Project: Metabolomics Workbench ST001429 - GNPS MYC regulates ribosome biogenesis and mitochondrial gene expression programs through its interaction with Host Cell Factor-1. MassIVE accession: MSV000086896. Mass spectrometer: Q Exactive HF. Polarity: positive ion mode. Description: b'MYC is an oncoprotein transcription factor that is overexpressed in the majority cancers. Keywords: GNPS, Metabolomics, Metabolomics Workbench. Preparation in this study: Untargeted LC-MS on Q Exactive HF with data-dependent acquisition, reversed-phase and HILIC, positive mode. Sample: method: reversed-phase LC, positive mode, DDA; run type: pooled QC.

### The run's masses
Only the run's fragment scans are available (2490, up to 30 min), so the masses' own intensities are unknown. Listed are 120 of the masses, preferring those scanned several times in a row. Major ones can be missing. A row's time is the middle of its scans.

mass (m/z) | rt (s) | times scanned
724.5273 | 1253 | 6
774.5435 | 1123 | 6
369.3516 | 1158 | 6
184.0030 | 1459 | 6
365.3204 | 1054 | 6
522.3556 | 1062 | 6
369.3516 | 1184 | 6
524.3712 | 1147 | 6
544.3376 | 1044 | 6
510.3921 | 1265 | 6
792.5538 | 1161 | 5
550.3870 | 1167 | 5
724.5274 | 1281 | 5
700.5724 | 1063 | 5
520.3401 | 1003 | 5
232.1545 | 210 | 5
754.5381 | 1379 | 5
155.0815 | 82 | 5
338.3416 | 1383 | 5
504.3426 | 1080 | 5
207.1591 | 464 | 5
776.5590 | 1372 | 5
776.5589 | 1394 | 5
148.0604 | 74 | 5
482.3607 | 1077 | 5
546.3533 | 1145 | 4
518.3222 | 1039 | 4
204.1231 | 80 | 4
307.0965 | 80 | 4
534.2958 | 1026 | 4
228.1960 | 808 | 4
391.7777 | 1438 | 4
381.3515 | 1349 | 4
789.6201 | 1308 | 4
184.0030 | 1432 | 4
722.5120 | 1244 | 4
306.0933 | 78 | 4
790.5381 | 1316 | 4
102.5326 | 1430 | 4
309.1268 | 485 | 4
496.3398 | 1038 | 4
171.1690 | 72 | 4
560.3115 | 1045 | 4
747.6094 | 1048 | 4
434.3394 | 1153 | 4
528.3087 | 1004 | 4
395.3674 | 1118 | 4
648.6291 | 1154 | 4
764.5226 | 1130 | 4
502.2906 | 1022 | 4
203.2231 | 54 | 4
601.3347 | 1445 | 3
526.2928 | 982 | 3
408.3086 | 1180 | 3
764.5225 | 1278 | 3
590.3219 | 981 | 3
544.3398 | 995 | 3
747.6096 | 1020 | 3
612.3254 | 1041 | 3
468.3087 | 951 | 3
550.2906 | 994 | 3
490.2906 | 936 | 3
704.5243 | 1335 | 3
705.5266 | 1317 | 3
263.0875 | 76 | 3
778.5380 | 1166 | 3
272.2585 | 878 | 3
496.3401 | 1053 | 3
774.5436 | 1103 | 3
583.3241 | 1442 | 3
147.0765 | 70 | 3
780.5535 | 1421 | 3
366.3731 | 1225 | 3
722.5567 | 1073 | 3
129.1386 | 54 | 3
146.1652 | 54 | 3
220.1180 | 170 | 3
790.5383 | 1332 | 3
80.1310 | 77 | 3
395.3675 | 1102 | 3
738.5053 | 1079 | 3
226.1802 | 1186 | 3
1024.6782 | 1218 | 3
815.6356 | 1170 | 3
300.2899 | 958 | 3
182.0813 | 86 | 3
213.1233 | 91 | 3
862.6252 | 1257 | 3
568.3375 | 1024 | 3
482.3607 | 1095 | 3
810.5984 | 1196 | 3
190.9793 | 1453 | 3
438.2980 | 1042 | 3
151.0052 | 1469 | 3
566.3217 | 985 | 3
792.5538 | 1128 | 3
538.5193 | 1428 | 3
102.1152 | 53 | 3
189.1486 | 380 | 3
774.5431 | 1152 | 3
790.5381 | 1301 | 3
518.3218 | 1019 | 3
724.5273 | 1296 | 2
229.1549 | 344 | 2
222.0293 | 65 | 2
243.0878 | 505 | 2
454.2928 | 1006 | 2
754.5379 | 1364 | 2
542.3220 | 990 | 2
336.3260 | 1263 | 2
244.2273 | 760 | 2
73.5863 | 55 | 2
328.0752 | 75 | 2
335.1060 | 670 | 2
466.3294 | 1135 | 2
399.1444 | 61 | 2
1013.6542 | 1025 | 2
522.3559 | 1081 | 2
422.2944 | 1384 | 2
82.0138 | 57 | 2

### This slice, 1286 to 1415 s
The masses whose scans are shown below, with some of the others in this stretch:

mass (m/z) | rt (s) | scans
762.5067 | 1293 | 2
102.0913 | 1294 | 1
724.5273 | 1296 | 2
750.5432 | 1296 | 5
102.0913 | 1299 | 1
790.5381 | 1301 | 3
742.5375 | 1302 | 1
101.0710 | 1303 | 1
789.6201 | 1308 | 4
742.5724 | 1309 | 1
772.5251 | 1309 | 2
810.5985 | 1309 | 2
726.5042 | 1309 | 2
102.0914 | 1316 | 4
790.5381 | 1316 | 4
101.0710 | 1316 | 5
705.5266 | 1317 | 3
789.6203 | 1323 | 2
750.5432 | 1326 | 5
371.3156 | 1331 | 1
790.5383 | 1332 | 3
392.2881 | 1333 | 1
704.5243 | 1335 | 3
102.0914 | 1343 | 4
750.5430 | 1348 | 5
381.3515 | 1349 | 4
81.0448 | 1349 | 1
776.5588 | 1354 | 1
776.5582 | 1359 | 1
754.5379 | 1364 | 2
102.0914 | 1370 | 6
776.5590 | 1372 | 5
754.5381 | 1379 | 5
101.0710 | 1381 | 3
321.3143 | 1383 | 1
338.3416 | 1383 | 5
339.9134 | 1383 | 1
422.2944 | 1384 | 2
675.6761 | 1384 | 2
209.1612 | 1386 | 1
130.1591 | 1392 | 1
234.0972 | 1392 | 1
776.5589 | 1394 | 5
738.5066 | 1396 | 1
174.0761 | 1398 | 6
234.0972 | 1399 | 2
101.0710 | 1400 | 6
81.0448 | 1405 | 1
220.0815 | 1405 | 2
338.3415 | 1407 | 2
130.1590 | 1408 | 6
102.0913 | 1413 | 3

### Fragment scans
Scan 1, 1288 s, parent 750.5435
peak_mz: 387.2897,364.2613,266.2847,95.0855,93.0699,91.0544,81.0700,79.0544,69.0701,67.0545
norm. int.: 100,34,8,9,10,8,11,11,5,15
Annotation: C43H77NO7P+; most likely C43H76NO7P as [M+H]+. No structure assigned.
Fragment ions: 387.2897 C25H39O3+; 364.2613 C18H39NO4P+; 266.2847 C18H36N+; 95.0855 C7H11+; 93.0699 C7H9+; 91.0544 C7H7+; 81.0700 C6H9+; 79.0544 C6H7+; 69.0701 C5H9+; 67.0545 C5H7+

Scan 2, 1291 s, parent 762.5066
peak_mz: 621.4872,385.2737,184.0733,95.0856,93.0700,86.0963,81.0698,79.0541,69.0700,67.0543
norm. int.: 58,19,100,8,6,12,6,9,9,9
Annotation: Best ion formula, uncertain: C43H73NO8P+. Likely class: Glycerophospholipids.
Fragment ions: 621.4872 C41H65O4+; 385.2737 C25H37O3+; 184.0733 C5H15NO4P+; 95.0856 C7H11+; 93.0700 C7H9+; 86.0963 C5H12N+; 81.0698 C6H9+; 79.0541 C6H7+; 69.0700 C5H9+; 67.0543 C5H7+

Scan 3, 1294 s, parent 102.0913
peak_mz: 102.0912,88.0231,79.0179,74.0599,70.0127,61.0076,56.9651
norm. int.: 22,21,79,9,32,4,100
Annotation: Best ion formula, uncertain: C5H12NO+. The call may need more than this one scan. Much of the strong signal is not assigned to this ion.

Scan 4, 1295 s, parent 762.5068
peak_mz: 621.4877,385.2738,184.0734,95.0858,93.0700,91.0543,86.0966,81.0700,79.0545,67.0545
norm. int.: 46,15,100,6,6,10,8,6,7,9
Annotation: Best ion formula, uncertain: C43H73NO8P+. Likely class: Glycerophospholipids. This scan alone may not settle the call.
Fragment ions: 621.4877 C41H65O4+; 385.2738 C25H37O3+; 184.0734 C5H15NO4P+; 95.0858 C7H11+; 93.0700 C7H9+; 91.0543 C7H7+; 86.0966 C5H12N+; 81.0700 C6H9+; 79.0545 C6H7+; 67.0545 C5H7+

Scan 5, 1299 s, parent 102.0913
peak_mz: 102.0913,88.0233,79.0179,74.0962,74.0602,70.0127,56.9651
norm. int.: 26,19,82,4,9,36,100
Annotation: Best ion formula, uncertain: C5H12NO+. The call may need more than this one scan. Much of the strong signal is not assigned to this ion.

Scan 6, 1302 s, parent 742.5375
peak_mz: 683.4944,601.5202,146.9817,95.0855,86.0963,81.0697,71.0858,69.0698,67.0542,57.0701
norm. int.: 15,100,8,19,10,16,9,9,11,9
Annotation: Best ion formula, uncertain: C41H77NO8P+. Likely class: Glycerophospholipids.
Fragment ions: 601.5202 C39H69O4+; 95.0855 C7H11+; 86.0963 C5H12N+; 81.0697 C6H9+; 71.0858 C5H11+; 69.0698 C5H9+; 67.0542 C5H7+; 57.0701 C4H9+

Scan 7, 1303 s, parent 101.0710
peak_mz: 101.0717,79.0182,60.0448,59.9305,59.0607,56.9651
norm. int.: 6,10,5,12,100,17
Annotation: C4H9N2O+; most likely C4H8N2O as [M+H]+. No structure assigned.
Fragment ions: 101.0717 C4H9N2O+ precursor; 60.0448 C2H6NO+; 59.0607 C2H7N2+

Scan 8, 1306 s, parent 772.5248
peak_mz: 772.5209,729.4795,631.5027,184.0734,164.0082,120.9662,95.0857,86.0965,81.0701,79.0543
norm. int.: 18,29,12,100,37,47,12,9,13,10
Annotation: Fragments with one fitting formula: 95.0857 C7H11+, 86.0965 C5H12N+, 81.0701 C6H9+, 79.0543 C6H7+. No formula scored well. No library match.

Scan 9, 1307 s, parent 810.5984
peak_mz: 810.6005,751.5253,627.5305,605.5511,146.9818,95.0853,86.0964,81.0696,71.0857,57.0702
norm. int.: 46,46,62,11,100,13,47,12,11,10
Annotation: Neutral losses: C3H9N to 751.5253. Fragments with one fitting formula: 95.0853 C7H11+, 86.0964 C5H12N+, 81.0696 C6H9+, 71.0857 C5H11+, 57.0702 C4H9+. No formula scored well. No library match.

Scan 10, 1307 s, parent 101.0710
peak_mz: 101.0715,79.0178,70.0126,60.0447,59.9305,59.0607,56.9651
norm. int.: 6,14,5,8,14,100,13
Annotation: C4H9N2O+; most likely C4H8N2O as [M+H]+. No structure assigned.
Fragment ions: 101.0715 C4H9N2O+ precursor; 60.0447 C2H6NO+; 59.0607 C2H7N2+

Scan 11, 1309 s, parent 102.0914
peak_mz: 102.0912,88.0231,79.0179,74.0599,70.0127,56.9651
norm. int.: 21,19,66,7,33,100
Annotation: Ion formula C5H12NO+; adduct and structure open. May be an in-source fragment. Much of the strong signal is not assigned to this ion.

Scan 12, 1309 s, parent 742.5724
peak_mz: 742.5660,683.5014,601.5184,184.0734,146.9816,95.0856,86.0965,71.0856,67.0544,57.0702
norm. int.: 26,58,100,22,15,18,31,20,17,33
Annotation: Fragments with one fitting formula: 95.0856 C7H11+, 86.0965 C5H12N+, 71.0856 C5H11+, 67.0544 C5H7+, 57.0702 C4H9+. No formula scored well. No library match.

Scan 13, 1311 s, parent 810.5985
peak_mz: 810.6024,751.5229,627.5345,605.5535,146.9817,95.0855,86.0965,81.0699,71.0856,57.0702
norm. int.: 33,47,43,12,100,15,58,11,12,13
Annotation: Fragments with one fitting formula: 95.0855 C7H11+, 86.0965 C5H12N+, 81.0699 C6H9+, 71.0856 C5H11+, 57.0702 C4H9+. No formula scored well. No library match.

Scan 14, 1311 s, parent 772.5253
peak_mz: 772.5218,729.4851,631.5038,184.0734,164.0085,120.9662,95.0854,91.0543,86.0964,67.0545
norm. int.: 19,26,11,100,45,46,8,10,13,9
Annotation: Fragments with one fitting formula: 95.0854 C7H11+, 91.0543 C7H7+, 86.0964 C5H12N+, 67.0545 C5H7+. No formula scored well. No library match.

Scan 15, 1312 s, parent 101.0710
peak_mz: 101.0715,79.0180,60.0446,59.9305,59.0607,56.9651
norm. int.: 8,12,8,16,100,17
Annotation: C4H9N2O+; most likely C4H8N2O as [M+H]+. No structure assigned.
Fragment ions: 101.0715 C4H9N2O+ precursor; 60.0446 C2H6NO+; 59.0607 C2H7N2+

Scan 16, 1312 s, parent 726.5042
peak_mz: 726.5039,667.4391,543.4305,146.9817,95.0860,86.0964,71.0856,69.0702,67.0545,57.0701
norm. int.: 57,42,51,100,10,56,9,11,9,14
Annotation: Likely the lipid PC 30:1 (C38H74NO8P, [M+Na]+).
Fragment ions: 726.5039 C38H74NNaO8P+ precursor; 146.9817 C2H5NaO4P+; 95.0860 C7H11+; 86.0964 C5H12N+; 71.0856 C5H11+; 69.0702 C5H9+; 67.0545 C5H7+; 57.0701 C4H9+

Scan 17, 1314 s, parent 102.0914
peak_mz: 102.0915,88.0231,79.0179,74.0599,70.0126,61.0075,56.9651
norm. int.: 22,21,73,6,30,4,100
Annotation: Best ion formula, uncertain: C5H12NO+. The call may need more than this one scan. Much of the strong signal is not assigned to this ion.

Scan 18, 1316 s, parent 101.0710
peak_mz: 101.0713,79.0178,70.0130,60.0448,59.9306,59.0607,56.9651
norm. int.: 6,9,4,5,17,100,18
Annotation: C4H9N2O+; most likely C4H8N2O as [M+H]+. No structure assigned.
Fragment ions: 101.0713 C4H9N2O+ precursor; 60.0448 C2H6NO+; 59.0607 C2H7N2+

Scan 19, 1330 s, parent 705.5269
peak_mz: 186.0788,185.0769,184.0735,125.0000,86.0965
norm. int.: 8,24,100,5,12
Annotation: Likely the lipid PC 30:1 (C38H74NO8P, [M+H]+). What was isolated is the M+1 isotope of that ion.

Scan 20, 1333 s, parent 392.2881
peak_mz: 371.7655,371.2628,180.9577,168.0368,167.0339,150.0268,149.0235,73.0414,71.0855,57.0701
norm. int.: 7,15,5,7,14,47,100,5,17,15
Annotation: Fragments with one fitting formula: 71.0855 C5H11+, 57.0701 C4H9+. No formula scored well. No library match.

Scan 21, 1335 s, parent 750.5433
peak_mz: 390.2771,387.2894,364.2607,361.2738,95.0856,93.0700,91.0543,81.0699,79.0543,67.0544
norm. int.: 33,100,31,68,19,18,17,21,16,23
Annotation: Lipid PE O-38:6 (C43H76NO7P, [M+H]+); chains and positions are not fixed.
Fragment ions: 390.2771 C20H41NO4P+; 387.2894 C25H39O3+; 364.2607 C18H39NO4P+; 361.2738 C23H37O3+; 95.0856 C7H11+; 93.0700 C7H9+; 91.0543 C7H7+; 81.0699 C6H9+; 79.0543 C6H7+; 67.0544 C5H7+

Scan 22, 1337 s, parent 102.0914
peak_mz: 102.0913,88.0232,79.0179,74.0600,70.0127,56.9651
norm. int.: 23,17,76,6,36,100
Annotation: Best ion formula, uncertain: C5H12NO+. The call may need more than this one scan. Much of the strong signal is not assigned to this ion.

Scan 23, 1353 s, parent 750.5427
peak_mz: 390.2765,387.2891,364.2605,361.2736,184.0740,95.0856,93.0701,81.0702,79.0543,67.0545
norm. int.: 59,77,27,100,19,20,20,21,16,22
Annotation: Ion formula C43H77NO7P+; adduct and structure open. Likely class: Glycerophospholipids.
Fragment ions: 390.2765 C20H41NO4P+; 387.2891 C25H39O3+; 364.2605 C18H39NO4P+; 361.2736 C23H37O3+; 184.0740 C5H15NO4P+; 95.0856 C7H11+; 93.0701 C7H9+; 81.0702 C6H9+; 79.0543 C6H7+; 67.0545 C5H7+

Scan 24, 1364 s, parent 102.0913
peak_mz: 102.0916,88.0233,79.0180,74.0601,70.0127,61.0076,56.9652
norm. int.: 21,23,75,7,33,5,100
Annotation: Best ion formula, uncertain: C5H12NO+. The call may need more than this one scan. Much of the strong signal is not assigned to this ion.

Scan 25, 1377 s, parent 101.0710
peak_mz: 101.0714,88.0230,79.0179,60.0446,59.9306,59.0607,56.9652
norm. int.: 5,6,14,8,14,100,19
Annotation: Ion formula C4H9N2O+; adduct and structure open. This scan alone may not settle the call.
Fragment ions: 101.0714 C4H9N2O+ precursor; 60.0446 C2H6NO+; 59.0607 C2H7N2+

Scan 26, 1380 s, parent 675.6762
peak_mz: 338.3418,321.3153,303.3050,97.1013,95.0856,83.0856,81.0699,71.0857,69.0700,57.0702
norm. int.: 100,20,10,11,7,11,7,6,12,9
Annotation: Best ion formula, uncertain: C44H87N2O2+.
Fragment ions: 338.3418 C22H44NO+; 321.3153 C22H41O+; 303.3050 C22H39+; 97.1013 C7H13+; 95.0856 C7H11+; 83.0856 C6H11+; 81.0699 C6H9+; 71.0857 C5H11+; 69.0700 C5H9+; 57.0702 C4H9+

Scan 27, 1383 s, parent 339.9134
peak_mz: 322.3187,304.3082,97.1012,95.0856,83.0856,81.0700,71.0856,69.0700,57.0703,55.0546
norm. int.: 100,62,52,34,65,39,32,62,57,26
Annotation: Fragments with one fitting formula: 97.1012 C7H13+, 95.0856 C7H11+, 83.0856 C6H11+, 81.0700 C6H9+, 71.0856 C5H11+, 69.0700 C5H9+, 57.0703 C4H9+, 55.0546 C4H7+. No formula scored well. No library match.

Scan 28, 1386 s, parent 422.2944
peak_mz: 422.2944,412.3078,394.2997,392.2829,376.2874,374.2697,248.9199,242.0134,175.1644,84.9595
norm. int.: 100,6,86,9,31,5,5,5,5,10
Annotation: Neutral losses: CO to 394.2997, CH2O to 392.2829. Tentative formulas, best first: C21H44NO5S+ 0.14. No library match.

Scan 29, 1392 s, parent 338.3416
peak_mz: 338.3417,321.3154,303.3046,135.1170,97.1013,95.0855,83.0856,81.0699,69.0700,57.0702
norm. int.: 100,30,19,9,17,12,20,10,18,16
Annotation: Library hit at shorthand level: FA 22:1 amide | C22H43NO | [M+H]+.
Fragment ions: 338.3417 C22H44NO+ precursor; 321.3154 C22H41O+; 303.3046 C22H39+; 135.1170 C10H15+; 97.1013 C7H13+; 95.0855 C7H11+; 83.0856 C6H11+; 81.0699 C6H9+; 69.0700 C5H9+; 57.0702 C4H9+

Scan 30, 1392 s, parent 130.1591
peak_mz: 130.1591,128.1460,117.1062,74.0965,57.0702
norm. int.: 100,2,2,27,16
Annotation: Ion formula C8H20N+; adduct and structure open. Likely class: Organonitrogen compounds.
Fragment ions: 130.1591 C8H20N+ precursor; 74.0965 C4H12N+; 57.0702 C4H9+

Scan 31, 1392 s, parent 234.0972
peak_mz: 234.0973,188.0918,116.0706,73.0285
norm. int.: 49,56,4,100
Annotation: Ion formula C9H16NO6+; adduct and structure open.
Chance of each structure for C9H15NO6 [M+H]+: 2-[bis(2-formyloxyethyl)amino]ethyl formate, O=COCCN(CCOC=O)CCOC=O: 0.42; 3-[bis(2-formyloxyethyl)amino]propanoic acid, O=COCCN(CCOC=O)CCC(=O)O: 0.05; 3-[bis(2-carboxyethyl)amino]propanoic acid, O=C(O)CCN(CCC(=O)O)CCC(=O)O: 0.04; something else: 0.49
Fragment ions: 234.0973 C9H16NO6+ precursor; 188.0918 C8H14NO4+; 116.0706 C5H10NO2+; 73.0285 C3H5O2+

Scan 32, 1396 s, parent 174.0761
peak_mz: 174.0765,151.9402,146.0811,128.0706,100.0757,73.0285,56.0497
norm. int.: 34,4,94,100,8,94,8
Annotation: Ion formula C7H12NO4+; adduct and structure open.
Fragment ions: 174.0765 C7H12NO4+ precursor; 146.0811 C6H12NO3+; 128.0706 C6H10NO2+; 100.0757 C5H10NO+; 73.0285 C3H5O2+; 56.0497 C3H6N+

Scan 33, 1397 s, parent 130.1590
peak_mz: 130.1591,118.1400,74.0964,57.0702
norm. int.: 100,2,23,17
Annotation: Ion formula C8H20N+; adduct and structure open. Likely class: Organonitrogen compounds.
Fragment ions: 130.1591 C8H20N+ precursor; 74.0964 C4H12N+; 57.0702 C4H9+

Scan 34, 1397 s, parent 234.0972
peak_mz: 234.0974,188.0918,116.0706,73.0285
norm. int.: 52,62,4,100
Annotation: Ion formula C9H16NO6+; adduct and structure open. Likely class: Carboxylic acids and derivatives.
Chance of each structure for C9H15NO6 [M+H]+: 2-[bis(2-formyloxyethyl)amino]ethyl formate, O=COCCN(CCOC=O)CCOC=O: 0.42; 3-[bis(2-formyloxyethyl)amino]propanoic acid, O=COCCN(CCOC=O)CCC(=O)O: 0.05; 3-[bis(2-carboxyethyl)amino]propanoic acid, O=C(O)CCN(CCC(=O)O)CCC(=O)O: 0.04; something else: 0.49
Fragment ions: 234.0974 C9H16NO6+ precursor; 188.0918 C8H14NO4+; 116.0706 C5H10NO2+; 73.0285 C3H5O2+

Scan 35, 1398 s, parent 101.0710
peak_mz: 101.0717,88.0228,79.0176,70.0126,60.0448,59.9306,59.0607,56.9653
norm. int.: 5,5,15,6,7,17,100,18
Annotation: C4H9N2O+; most likely C4H8N2O as [M+H]+. No structure assigned.
Fragment ions: 101.0717 C4H9N2O+ precursor; 60.0448 C2H6NO+; 59.0607 C2H7N2+

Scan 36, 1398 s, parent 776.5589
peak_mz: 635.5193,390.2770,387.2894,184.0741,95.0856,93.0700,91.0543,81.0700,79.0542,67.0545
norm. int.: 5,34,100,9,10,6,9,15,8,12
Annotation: Ion formula C45H79NO7P+; adduct and structure open. Likely class: Glycerophospholipids.
Fragment ions: 390.2770 C20H41NO4P+; 387.2894 C25H39O3+; 184.0741 C5H15NO4P+; 95.0856 C7H11+; 93.0700 C7H9+; 91.0543 C7H7+; 81.0700 C6H9+; 79.0542 C6H7+; 67.0545 C5H7+

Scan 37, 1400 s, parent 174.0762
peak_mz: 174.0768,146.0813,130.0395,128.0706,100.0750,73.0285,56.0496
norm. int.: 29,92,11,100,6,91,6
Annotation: Ion formula C7H12NO4+; adduct and structure open.
Fragment ions: 174.0768 C7H12NO4+ precursor; 146.0813 C6H12NO3+; 128.0706 C6H10NO2+; 100.0750 C5H10NO+; 73.0285 C3H5O2+; 56.0496 C3H6N+

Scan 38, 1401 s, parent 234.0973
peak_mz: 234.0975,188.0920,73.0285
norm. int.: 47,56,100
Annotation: Ion formula C9H16NO6+; adduct and structure open. Likely class: Carboxylic acids and derivatives.
Chance of each structure for C9H15NO6 [M+H]+: 2-[bis(2-formyloxyethyl)amino]ethyl formate, O=COCCN(CCOC=O)CCOC=O: 0.42; 3-[bis(2-formyloxyethyl)amino]propanoic acid, O=COCCN(CCOC=O)CCC(=O)O: 0.05; 3-[bis(2-carboxyethyl)amino]propanoic acid, O=C(O)CCN(CCC(=O)O)CCC(=O)O: 0.04; something else: 0.49
Fragment ions: 234.0975 C9H16NO6+ precursor; 188.0920 C8H14NO4+; 73.0285 C3H5O2+

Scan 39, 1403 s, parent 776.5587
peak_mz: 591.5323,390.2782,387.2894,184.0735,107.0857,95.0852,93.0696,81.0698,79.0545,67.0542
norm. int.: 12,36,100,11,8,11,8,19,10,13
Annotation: Ion formula C45H79NO7P+; adduct and structure open. Likely class: Glycerophospholipids.
Fragment ions: 387.2894 C25H39O3+; 184.0735 C5H15NO4P+; 107.0857 C8H11+; 95.0852 C7H11+; 93.0696 C7H9+; 81.0698 C6H9+; 79.0545 C6H7+; 67.0542 C5H7+

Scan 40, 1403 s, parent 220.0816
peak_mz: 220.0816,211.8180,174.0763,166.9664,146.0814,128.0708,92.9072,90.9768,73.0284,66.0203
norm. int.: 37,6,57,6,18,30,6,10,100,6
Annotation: C8H14NO6+; most likely C8H13NO6 as [M+H]+. No structure assigned. Likely class: Carboxylic acids and derivatives.
Fragment ions: 220.0816 C8H14NO6+ precursor; 174.0763 C7H12NO4+; 146.0814 C6H12NO3+; 128.0708 C6H10NO2+; 73.0284 C3H5O2+

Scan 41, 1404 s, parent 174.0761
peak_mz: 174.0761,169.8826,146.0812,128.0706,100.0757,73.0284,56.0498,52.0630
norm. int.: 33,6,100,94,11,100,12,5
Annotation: Ion formula C7H12NO4+; adduct and structure open.
Fragment ions: 174.0761 C7H12NO4+ precursor; 146.0812 C6H12NO3+; 128.0706 C6H10NO2+; 100.0757 C5H10NO+; 73.0284 C3H5O2+; 56.0498 C3H6N+

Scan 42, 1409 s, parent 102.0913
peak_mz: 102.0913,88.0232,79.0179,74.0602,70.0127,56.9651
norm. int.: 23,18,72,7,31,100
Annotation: Best ion formula, uncertain: C5H12NO+. The call may need more than this one scan. Much of the strong signal is not assigned to this ion.

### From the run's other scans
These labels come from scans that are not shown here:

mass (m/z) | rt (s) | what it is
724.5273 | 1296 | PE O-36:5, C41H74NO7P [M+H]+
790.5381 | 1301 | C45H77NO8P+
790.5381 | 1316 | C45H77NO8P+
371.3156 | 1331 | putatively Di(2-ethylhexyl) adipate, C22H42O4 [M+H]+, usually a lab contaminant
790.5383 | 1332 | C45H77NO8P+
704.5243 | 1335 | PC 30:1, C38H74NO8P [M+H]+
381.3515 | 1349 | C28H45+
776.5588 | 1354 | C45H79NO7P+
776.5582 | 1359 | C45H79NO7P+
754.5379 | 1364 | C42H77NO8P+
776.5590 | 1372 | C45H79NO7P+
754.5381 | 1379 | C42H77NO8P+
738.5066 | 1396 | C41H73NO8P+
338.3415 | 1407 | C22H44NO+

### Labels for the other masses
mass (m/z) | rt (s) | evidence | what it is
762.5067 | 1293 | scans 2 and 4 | tentatively C43H73NO8P+
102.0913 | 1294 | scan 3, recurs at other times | tentatively C5H12NO+ (the spectrum may be mixed) (perhaps background, or a peak's tail)
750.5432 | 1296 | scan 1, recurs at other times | probably C43H76NO7P [M+H]+ (perhaps background, or a peak's tail)
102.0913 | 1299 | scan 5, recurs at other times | tentatively C5H12NO+ (the spectrum may be mixed) (perhaps background, or a peak's tail)
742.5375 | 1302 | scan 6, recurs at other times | tentatively C41H77NO8P+ (perhaps background, or a peak's tail)
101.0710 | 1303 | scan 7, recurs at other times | probably C4H8N2O [M+H]+ (perhaps background, or a peak's tail)
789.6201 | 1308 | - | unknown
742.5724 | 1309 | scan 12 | unknown
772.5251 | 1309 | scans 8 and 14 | unknown
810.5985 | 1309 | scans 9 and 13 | unknown
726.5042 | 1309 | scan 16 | likely PC 30:1, C38H74NO8P [M+Na]+
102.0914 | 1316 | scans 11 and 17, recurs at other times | probably C5H12NO+ (the spectrum may be mixed) (perhaps background, or a peak's tail)
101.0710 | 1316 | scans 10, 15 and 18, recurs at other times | probably C4H8N2O [M+H]+ (perhaps background, or a peak's tail)
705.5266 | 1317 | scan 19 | perhaps an isotope peak of C38H75NO8P+
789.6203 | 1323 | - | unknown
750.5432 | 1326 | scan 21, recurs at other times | PE O-38:6, C43H76NO7P [M+H]+ (perhaps background, or a peak's tail)
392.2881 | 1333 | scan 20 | unknown
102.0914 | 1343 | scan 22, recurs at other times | tentatively C5H12NO+ (the spectrum may be mixed) (perhaps background, or a peak's tail)
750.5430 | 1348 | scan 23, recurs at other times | C43H77NO7P+ (perhaps background, or a peak's tail)
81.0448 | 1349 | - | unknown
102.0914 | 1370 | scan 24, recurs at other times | tentatively C5H12NO+ (the spectrum may be mixed) (perhaps background, or a peak's tail)
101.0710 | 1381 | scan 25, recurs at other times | probably C4H9N2O+ (perhaps background, or a peak's tail)
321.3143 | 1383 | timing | probably [M+H-NH3]+ of the molecule that gives 338.3416 (putatively FA 22:1 amide), usually a lab contaminant
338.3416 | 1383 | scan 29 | putatively FA 22:1 amide, C22H43NO [M+H]+, usually a lab contaminant
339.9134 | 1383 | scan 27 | unknown
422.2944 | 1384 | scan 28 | unknown
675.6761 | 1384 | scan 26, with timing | probably [2M+H]+ of the molecule that gives 338.3416 (putatively FA 22:1 amide), usually a lab contaminant
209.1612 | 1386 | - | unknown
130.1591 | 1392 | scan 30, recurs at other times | C8H20N+ (perhaps background, or a peak's tail)
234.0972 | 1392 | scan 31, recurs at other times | C9H16NO6+ (perhaps background, or a peak's tail)
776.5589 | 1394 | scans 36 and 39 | C45H79NO7P+
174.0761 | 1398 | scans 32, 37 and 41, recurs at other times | C7H12NO4+ (perhaps background, or a peak's tail)
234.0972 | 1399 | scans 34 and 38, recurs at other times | C9H16NO6+ (perhaps background, or a peak's tail)
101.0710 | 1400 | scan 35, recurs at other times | probably C4H8N2O [M+H]+ (perhaps background, or a peak's tail)
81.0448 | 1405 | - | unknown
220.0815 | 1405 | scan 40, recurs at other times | probably C8H13NO6 [M+H]+ (perhaps background, or a peak's tail)
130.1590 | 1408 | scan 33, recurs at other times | C8H20N+ (perhaps background, or a peak's tail)
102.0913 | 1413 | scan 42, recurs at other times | tentatively C5H12NO+ (the spectrum may be mixed) (perhaps background, or a peak's tail)

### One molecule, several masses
- At 1383 s, 3 masses probably come from one molecule, putatively FA 22:1 amide (C22H43NO), usually a lab contaminant: 338.3416 [M+H]+, 675.6761 [2M+H]+ and 321.3143 [M+H-NH3]+.